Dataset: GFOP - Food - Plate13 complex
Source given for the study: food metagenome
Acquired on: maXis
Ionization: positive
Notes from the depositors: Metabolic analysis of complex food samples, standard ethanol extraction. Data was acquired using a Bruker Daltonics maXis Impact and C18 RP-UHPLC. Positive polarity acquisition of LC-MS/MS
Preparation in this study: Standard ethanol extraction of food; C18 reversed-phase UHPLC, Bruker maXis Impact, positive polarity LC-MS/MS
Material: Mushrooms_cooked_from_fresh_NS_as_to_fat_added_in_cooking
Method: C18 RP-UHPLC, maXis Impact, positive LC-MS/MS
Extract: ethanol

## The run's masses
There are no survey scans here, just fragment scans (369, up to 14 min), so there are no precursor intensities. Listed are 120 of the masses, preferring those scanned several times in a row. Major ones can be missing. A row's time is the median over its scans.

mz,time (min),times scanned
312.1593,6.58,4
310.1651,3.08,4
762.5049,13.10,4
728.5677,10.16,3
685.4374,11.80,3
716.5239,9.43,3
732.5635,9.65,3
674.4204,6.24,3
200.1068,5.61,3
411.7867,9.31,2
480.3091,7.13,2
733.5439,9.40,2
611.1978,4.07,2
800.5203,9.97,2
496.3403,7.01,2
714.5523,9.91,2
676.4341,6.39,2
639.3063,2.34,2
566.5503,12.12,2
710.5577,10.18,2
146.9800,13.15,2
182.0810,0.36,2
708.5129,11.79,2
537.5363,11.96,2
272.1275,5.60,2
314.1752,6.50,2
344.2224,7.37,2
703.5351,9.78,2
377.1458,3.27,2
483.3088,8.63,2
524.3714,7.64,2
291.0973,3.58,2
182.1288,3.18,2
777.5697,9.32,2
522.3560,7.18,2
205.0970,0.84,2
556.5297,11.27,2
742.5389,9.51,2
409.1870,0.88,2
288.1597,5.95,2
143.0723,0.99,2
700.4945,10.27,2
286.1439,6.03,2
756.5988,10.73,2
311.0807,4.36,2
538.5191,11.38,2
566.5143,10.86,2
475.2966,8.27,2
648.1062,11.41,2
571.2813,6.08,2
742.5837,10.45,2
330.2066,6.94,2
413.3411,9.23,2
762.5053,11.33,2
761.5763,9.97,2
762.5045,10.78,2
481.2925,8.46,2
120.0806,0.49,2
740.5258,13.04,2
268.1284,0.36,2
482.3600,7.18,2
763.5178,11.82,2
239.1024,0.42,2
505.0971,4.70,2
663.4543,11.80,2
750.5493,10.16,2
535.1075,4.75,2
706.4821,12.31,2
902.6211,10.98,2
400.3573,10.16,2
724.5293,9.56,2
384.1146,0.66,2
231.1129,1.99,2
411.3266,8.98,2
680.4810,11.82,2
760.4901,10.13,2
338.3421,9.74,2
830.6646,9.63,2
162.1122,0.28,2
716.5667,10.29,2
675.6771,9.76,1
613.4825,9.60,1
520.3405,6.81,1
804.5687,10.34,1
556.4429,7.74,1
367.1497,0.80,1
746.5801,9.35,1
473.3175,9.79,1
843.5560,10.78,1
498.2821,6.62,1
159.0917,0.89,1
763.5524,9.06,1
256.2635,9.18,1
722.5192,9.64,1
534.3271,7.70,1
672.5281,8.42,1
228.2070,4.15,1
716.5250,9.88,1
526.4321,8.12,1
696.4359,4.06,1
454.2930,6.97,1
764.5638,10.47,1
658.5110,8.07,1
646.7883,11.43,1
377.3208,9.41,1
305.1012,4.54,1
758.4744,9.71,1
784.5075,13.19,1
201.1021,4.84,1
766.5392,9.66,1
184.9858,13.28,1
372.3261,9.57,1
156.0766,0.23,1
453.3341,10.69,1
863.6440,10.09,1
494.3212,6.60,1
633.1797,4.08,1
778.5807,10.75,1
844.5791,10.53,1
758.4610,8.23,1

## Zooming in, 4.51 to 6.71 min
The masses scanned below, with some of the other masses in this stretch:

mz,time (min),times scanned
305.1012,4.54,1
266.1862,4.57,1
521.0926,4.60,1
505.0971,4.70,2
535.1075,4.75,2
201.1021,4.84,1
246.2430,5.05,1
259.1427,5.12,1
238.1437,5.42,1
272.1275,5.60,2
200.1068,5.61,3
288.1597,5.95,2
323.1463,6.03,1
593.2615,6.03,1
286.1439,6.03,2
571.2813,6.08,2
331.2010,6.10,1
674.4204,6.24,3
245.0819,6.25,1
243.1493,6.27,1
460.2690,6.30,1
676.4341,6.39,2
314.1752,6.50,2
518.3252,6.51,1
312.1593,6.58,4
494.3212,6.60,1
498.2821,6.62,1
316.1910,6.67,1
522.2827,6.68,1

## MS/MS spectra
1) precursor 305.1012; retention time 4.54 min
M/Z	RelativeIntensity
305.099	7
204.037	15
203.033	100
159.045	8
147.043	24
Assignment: [M+H]+ of C16H16O6, probably Oxypeucedanin, CC(C)(O)C(O)COc1c2ccoc2cc2oc(=O)ccc12. Class: Coumarins and derivatives.
Ranked candidates for C16H16O6 [M+H]+:
- 81% Oxypeucedanin, CC(C)(O)C(O)COc1c2ccoc2cc2oc(=O)ccc12
- 19% not listed
Peak assignments:
- 305.099: precursor
- 203.033: C11H7O4+
- 147.043: C9H7O2+

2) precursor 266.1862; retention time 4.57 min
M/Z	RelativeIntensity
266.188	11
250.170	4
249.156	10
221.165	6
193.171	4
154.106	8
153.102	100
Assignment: Formula candidates: C14H24N3O2+ 0.32. Fragments with one fitting formula: 153.102 C8H13N2O+.

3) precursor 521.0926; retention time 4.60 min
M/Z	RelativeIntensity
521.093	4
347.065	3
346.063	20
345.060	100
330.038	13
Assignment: Tentatively COc1c(-c2ccc(OC3OC(C(=O)O)C(O)C(O)C3O)c(O)c2)oc2cc3c(c(O)c2c1=O)OCO3 or a related isomer (C23H20O14, [M+H]+). Class: Flavonoids.
Ranked candidates for C23H20O14 [M+H]+:
- 24% COc1c(-c2ccc(OC3OC(C(=O)O)C(O)C(O)C3O)c(O)c2)oc2cc3c(c(O)c2c1=O)OCO3
- 76% not listed
Peak assignments:
- 521.093: precursor
- 345.060: C17H13O8+
- 330.038: C16H10O8+•

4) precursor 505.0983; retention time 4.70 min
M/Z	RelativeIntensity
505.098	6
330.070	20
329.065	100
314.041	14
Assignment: Likely formula C23H20O13 ([M+H]+, ion C23H21O13+).
Peak assignments:
- 505.098: precursor
- 329.065: C17H13O7+
- 314.041: C16H10O7+•

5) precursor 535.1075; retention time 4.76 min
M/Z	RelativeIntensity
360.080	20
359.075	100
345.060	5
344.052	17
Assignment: Likely formula C24H22O14 ([M+H]+, ion C24H23O14+).
Ranked candidates for C24H22O14 [M+H]+:
- 13% COc1cc(-c2oc3cc4c(c(O)c3c(=O)c2OC)OCO4)ccc1OC1OC(C(=O)O)C(O)C(O)C1O
- 87% not listed
Peak assignments:
- 359.075: C18H15O8+
- 345.060: C17H13O8+
- 344.052: C17H12O8+•

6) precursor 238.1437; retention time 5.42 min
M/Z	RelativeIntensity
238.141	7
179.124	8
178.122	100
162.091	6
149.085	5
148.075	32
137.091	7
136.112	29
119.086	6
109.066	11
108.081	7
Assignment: Likely formula C13H19NO3 ([M+H]+, ion C13H20NO3+).
Peak assignments:
- 238.141: precursor
- 178.122: C11H16NO+
- 162.091: C10H12NO+
- 148.075: C9H10NO+
- 136.112: C9H14N+
- 119.086: C9H11+
- 109.066: C7H9O+
- 108.081: C7H10N+

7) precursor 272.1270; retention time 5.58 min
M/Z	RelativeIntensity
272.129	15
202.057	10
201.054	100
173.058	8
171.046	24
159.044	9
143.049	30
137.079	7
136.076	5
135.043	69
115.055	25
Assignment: C16H17NO3, seen as [M+H]+. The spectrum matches Piperyline, O=C(C=CC=Cc1ccc2c(c1)OCO2)N1CCCC1 (MSI level 2).
Peak assignments:
- 272.129: precursor
- 201.054: C12H9O3+
- 159.044: C10H7O2+
- 143.049: C10H7O+
- 136.076: C8H10NO+
- 135.043: C8H7O2+
- 115.055: C9H7+

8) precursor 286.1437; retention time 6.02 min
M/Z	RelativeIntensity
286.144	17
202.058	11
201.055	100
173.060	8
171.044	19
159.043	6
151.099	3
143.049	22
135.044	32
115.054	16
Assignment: [M+H]+ of Piperine (C17H19NO3); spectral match. O=C(C=CC=Cc1ccc2c(c1)OCO2)N1CCCCC1. Compound class: Alkaloids and derivatives.
Peak assignments:
- 286.144: precursor
- 201.055: C12H9O3+
- 173.060: C11H9O2+
- 171.044: C11H7O2+
- 159.043: C10H7O2+
- 143.049: C10H7O+
- 135.044: C8H7O2+
- 115.054: C9H7+

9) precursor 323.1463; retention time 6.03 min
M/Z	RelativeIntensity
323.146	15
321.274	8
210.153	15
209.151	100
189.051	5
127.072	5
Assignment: Likely formula C15H24O6 ([M+Na]+, ion C15H24NaO6+). This scan alone may not settle the call.
Ranked candidates for C15H24O6 [M+Na]+:
- 10% 2-[2-(2-prop-2-enoyloxypropoxy)propoxy]propyl prop-2-enoate, C=CC(=O)OCC(C)OCC(C)OCC(C)OC(=O)C=C
- 3% C=CC(=O)OC(C)COCC(C)OCC(C)OC(=O)C=C
- 87% not listed
Peak assignments:
- 323.146: precursor
- 209.151: C11H22NaO2+
- 189.051: C9H10NaO3+
- 127.072: C5H12NaO2+

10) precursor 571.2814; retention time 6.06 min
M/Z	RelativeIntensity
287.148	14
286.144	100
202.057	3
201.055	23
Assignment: Elutes with scan 8, and the two masses fit one molecule, C17H19NO3, as [M+H]+ there and [2M+H]+ here. So this ion is probably C34H39N2O6+.
Peak assignments:
- 286.144: C17H20NO3+
- 201.055: C12H9O3+

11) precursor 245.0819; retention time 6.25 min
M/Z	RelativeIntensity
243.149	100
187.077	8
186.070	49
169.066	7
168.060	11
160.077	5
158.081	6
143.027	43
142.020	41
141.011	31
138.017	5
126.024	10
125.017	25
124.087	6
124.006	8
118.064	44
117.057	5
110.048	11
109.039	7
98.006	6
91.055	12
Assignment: Fragments with one fitting formula: 124.087 C6H10N3+, 118.064 C8H8N+.

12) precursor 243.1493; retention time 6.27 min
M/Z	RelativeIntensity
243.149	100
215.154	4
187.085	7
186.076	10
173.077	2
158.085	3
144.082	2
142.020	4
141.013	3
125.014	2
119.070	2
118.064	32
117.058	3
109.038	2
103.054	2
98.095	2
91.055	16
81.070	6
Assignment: Ion formula probably C15H19N2O+. The call may need more than this one scan.
Peak assignments:
- 243.149: precursor
- 215.154: C14H19N2+
- 118.064: C8H8N+
- 103.054: C8H7+
- 91.055: C7H7+
- 81.070: C6H9+

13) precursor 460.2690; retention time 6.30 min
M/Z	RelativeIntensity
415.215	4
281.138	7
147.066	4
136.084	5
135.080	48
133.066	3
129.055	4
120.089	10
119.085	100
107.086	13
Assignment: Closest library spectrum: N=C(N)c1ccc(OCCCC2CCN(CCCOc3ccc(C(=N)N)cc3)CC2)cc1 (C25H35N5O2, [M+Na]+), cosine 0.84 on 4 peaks; too weak to name it. Fragments with one fitting formula: 119.085 C9H11+, 107.086 C8H11+.

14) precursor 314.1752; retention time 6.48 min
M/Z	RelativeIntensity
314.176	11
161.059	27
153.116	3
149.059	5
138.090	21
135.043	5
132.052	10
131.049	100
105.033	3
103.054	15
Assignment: Ion formula C19H24NO3+; adduct and structure open. Class: Benzodioxoles.
Peak assignments:
- 314.176: precursor
- 161.059: C10H9O2+
- 149.059: C9H9O2+
- 131.049: C9H7O+
- 103.054: C8H7+

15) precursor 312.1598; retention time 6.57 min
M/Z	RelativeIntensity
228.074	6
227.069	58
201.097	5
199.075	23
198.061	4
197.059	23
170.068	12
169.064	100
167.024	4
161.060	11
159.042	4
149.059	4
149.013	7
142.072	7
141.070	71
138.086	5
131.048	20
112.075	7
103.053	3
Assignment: Ion formula C19H22NO3+; adduct and structure open. Class: Benzodioxoles.
Peak assignments:
- 227.069: C14H11O3+
- 199.075: C13H11O2+
- 197.059: C13H9O2+
- 169.064: C12H9O+
- 161.060: C10H9O2+
- 149.059: C9H9O2+
- 141.070: C11H9+
- 131.048: C9H7O+
- 112.075: C6H10NO+

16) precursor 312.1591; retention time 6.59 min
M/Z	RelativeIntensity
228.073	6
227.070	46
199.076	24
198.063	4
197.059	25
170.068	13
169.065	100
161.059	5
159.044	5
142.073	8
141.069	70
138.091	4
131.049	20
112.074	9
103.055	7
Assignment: Ion formula C19H22NO3+; adduct and structure open. Class: Benzodioxoles.
Peak assignments:
- 227.070: C14H11O3+
- 197.059: C13H9O2+
- 169.065: C12H9O+
- 161.059: C10H9O2+
- 159.044: C10H7O2+
- 141.069: C11H9+
- 138.091: C8H12NO+
- 131.049: C9H7O+
- 103.055: C8H7+

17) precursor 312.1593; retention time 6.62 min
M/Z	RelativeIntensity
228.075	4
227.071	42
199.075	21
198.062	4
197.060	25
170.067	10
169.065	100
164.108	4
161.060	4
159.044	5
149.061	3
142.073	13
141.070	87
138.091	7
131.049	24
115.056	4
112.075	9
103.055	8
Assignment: Ion formula C19H22NO3+; adduct and structure open. Class: Benzodioxoles.
Peak assignments:
- 227.071: C14H11O3+
- 199.075: C13H11O2+
- 197.060: C13H9O2+
- 169.065: C12H9O+
- 161.060: C10H9O2+
- 159.044: C10H7O2+
- 141.070: C11H9+
- 138.091: C8H12NO+
- 131.049: C9H7O+
- 112.075: C6H10NO+
- 103.055: C8H7+

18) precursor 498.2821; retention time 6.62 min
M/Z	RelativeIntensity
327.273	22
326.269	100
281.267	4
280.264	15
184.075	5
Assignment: Tentatively CCCCCCCCCCCCCCCC(=O)NC(COP(=O)(O)OCC(O)CO)C(=O)O or a related isomer (C22H44NO9P, [M+H]+).
Peak assignments:
- 326.269: C19H36NO3+
- 280.264: C18H34NO+
- 184.075: C12H10NO+

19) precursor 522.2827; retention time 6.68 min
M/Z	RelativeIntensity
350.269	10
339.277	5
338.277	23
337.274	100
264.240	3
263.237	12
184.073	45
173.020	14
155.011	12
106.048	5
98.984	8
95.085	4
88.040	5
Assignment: Likely the lipid LPS 18:2 (C24H44NO9P, [M+H]+).
Peak assignments:
- 350.269: C21H36NO3+
- 337.274: C21H37O3+
- 263.237: C18H31O+
- 184.073: C5H15NO4P+
- 173.020: C3H10O6P+
- 155.011: C3H8O5P+
- 98.984: H4O4P+

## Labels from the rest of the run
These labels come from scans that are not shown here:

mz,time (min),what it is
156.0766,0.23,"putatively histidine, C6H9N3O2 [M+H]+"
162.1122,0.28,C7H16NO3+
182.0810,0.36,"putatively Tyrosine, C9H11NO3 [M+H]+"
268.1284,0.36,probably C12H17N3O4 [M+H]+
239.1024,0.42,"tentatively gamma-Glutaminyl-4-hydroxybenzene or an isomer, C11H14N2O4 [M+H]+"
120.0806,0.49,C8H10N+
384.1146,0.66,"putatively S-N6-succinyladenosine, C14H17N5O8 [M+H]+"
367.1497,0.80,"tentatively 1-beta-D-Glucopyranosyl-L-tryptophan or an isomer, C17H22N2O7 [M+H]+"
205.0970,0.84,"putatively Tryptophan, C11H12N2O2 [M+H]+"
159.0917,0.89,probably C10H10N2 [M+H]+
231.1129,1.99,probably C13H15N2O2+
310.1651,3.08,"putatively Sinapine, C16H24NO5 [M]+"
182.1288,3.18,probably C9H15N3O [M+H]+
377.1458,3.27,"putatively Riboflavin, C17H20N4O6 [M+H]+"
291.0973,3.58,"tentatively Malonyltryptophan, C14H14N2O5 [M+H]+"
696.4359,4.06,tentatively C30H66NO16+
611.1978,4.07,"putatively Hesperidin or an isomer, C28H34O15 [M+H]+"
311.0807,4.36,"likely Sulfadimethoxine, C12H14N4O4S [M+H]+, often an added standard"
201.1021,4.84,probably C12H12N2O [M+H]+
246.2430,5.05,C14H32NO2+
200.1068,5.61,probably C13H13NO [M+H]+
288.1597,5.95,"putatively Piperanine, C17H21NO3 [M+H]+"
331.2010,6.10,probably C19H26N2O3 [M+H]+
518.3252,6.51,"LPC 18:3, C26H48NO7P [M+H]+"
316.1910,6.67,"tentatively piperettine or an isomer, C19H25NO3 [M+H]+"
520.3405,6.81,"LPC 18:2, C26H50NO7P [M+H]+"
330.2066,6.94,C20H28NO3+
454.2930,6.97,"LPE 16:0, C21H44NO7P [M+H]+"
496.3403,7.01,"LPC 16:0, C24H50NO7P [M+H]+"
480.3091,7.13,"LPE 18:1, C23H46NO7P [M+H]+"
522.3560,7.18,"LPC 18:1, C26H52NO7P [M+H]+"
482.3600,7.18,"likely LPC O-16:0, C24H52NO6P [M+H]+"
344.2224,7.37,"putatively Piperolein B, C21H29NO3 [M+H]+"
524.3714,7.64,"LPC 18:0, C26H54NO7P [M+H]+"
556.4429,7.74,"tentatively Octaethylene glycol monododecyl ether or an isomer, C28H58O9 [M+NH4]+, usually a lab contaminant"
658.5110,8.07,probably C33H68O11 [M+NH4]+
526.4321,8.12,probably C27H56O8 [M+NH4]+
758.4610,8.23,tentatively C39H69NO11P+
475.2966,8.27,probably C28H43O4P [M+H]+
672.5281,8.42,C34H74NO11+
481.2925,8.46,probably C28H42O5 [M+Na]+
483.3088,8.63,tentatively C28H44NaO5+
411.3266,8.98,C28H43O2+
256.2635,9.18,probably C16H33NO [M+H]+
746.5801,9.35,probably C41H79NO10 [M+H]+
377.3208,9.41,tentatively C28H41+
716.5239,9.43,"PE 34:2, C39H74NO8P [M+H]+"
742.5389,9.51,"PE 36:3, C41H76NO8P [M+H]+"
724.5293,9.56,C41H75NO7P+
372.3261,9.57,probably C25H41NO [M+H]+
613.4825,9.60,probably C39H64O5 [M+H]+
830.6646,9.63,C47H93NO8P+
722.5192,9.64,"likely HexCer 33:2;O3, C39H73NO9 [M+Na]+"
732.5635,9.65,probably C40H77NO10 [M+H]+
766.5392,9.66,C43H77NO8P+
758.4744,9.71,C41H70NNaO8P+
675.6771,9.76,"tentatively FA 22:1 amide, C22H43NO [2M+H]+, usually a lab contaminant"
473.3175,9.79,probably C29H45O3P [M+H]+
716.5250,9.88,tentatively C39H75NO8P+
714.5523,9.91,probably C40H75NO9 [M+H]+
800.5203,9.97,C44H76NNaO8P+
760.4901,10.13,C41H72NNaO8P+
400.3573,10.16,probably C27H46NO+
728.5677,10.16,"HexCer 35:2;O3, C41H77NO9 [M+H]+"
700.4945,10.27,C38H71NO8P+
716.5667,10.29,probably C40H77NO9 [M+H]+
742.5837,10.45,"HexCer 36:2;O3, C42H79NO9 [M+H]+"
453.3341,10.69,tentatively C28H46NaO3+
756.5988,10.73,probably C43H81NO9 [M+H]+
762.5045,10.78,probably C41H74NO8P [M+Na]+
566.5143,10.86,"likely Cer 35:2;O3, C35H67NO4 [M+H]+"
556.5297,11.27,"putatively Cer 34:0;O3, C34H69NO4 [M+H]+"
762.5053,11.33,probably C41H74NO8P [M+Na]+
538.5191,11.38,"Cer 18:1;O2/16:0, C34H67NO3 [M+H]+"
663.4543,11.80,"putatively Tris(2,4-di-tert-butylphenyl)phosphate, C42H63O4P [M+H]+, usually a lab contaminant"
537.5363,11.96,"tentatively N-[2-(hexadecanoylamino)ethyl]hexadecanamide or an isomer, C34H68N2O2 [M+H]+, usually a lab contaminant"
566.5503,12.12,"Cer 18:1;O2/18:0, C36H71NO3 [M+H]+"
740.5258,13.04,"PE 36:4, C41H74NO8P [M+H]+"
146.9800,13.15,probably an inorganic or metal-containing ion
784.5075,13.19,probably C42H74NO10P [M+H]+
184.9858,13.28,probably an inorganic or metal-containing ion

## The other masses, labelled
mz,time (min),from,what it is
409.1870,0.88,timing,probably [2M+H]+ of the molecule that gives 205.0970 (putatively Tryptophan)
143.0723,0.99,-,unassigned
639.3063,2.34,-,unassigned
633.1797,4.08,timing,probably [M+Na]+ of the molecule that gives 611.1978 (putatively Hesperidin or an isomer)
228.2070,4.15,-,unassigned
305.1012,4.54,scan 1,"likely Oxypeucedanin, C16H16O6 [M+H]+"
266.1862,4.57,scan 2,unassigned
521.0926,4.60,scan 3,"tentatively COc1c(-c2ccc(OC3OC(C(=O)O)C(O)C(O)C3O)c(O)c2)oc2cc3c(c(O)c2c1=O)OCO3 or an isomer, C23H20O14 [M+H]+"
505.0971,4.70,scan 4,probably C23H20O13 [M+H]+
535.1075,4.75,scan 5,probably C24H22O14 [M+H]+
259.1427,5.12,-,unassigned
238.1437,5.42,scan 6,probably C13H19NO3 [M+H]+
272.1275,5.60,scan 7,"putatively Piperyline, C16H17NO3 [M+H]+"
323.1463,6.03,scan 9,probably C15H24O6 [M+Na]+
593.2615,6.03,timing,probably [2M+Na]+ of the molecule that gives 286.1439 (putatively Piperine)
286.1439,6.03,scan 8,"putatively Piperine, C17H19NO3 [M+H]+"
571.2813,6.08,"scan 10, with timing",probably [2M+H]+ of the molecule that gives 286.1439 (putatively Piperine)
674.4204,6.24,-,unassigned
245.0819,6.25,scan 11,unassigned
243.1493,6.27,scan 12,tentatively C15H19N2O+
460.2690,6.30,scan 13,unassigned
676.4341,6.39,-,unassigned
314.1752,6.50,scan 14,C19H24NO3+
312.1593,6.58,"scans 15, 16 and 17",C19H22NO3+
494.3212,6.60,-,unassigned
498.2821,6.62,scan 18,"tentatively CCCCCCCCCCCCCCCC(=O)NC(COP(=O)(O)OCC(O)CO)C(=O)O or an isomer, C22H44NO9P [M+H]+"
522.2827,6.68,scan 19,"likely LPS 18:2, C24H44NO9P [M+H]+"
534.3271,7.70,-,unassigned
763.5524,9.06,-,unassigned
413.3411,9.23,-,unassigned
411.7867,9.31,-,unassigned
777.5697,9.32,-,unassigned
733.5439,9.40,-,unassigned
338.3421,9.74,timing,"probably [M+H]+ of the molecule that gives 675.6771 (tentatively FA 22:1 amide), usually a lab contaminant"
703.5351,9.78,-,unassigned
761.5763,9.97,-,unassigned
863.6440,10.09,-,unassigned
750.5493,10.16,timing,probably [M+Na]+ of the molecule that gives 728.5677 (HexCer 35:2;O3)
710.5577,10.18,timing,probably [M+H-H2O]+ of the molecule that gives 728.5677 (HexCer 35:2;O3)
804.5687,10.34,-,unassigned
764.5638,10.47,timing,probably [M+Na]+ of the molecule that gives 742.5837 (HexCer 36:2;O3)
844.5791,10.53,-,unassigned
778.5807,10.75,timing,probably [M+Na]+ of the molecule that gives 756.5988 (C43H81NO9)
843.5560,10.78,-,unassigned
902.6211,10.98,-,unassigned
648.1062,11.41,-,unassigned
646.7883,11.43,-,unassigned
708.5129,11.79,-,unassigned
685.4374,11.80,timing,"probably [M+Na]+ of the molecule that gives 663.4543 (putatively Tris(2,4-di-tert-butylphenyl)phosphate), usually a lab contaminant"
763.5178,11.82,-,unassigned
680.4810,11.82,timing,"probably [M+NH4]+ of the molecule that gives 663.4543 (putatively Tris(2,4-di-tert-butylphenyl)phosphate), usually a lab contaminant"
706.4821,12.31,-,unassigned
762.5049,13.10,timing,probably [M+Na]+ of the molecule that gives 740.5258 (PE 36:4)

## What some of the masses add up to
- At 0.84 min, 2 masses probably come from one molecule, putatively Tryptophan (C11H12N2O2): 205.0970 [M+H]+ and 409.1870 [2M+H]+.
- At 4.07 min, 2 masses probably come from one molecule, putatively Hesperidin or an isomer (C28H34O15): 611.1978 [M+H]+ and 633.1797 [M+Na]+.
- At 6.03 min, 3 masses probably come from one molecule, putatively Piperine (C17H19NO3): 286.1439 [M+H]+, 571.2813 [2M+H]+ and 593.2615 [2M+Na]+.
- At 9.76 min, 2 masses probably come from one molecule, tentatively FA 22:1 amide (C22H43NO), usually a lab contaminant: 675.6771 [2M+H]+ and 338.3421 [M+H]+.
- At 10.16 min, 3 masses probably come from one molecule, HexCer 35:2;O3 (C41H77NO9): 728.5677 [M+H]+, 750.5493 [M+Na]+ and 710.5577 [M+H-H2O]+.
- At 10.45 min, 2 masses probably come from one molecule, HexCer 36:2;O3 (C42H79NO9): 742.5837 [M+H]+ and 764.5638 [M+Na]+.
- At 10.73 min, 2 masses probably come from one molecule, C43H81NO9: 756.5988 [M+H]+ and 778.5807 [M+Na]+.
- At 11.80 min, 3 masses probably come from one molecule, putatively Tris(2,4-di-tert-butylphenyl)phosphate (C42H63O4P), usually a lab contaminant: 663.4543 [M+H]+, 685.4374 [M+Na]+ and 680.4810 [M+NH4]+.
- At 13.04 min, 2 masses probably come from one molecule, PE 36:4 (C41H74NO8P): 740.5258 [M+H]+ and 762.5049 [M+Na]+.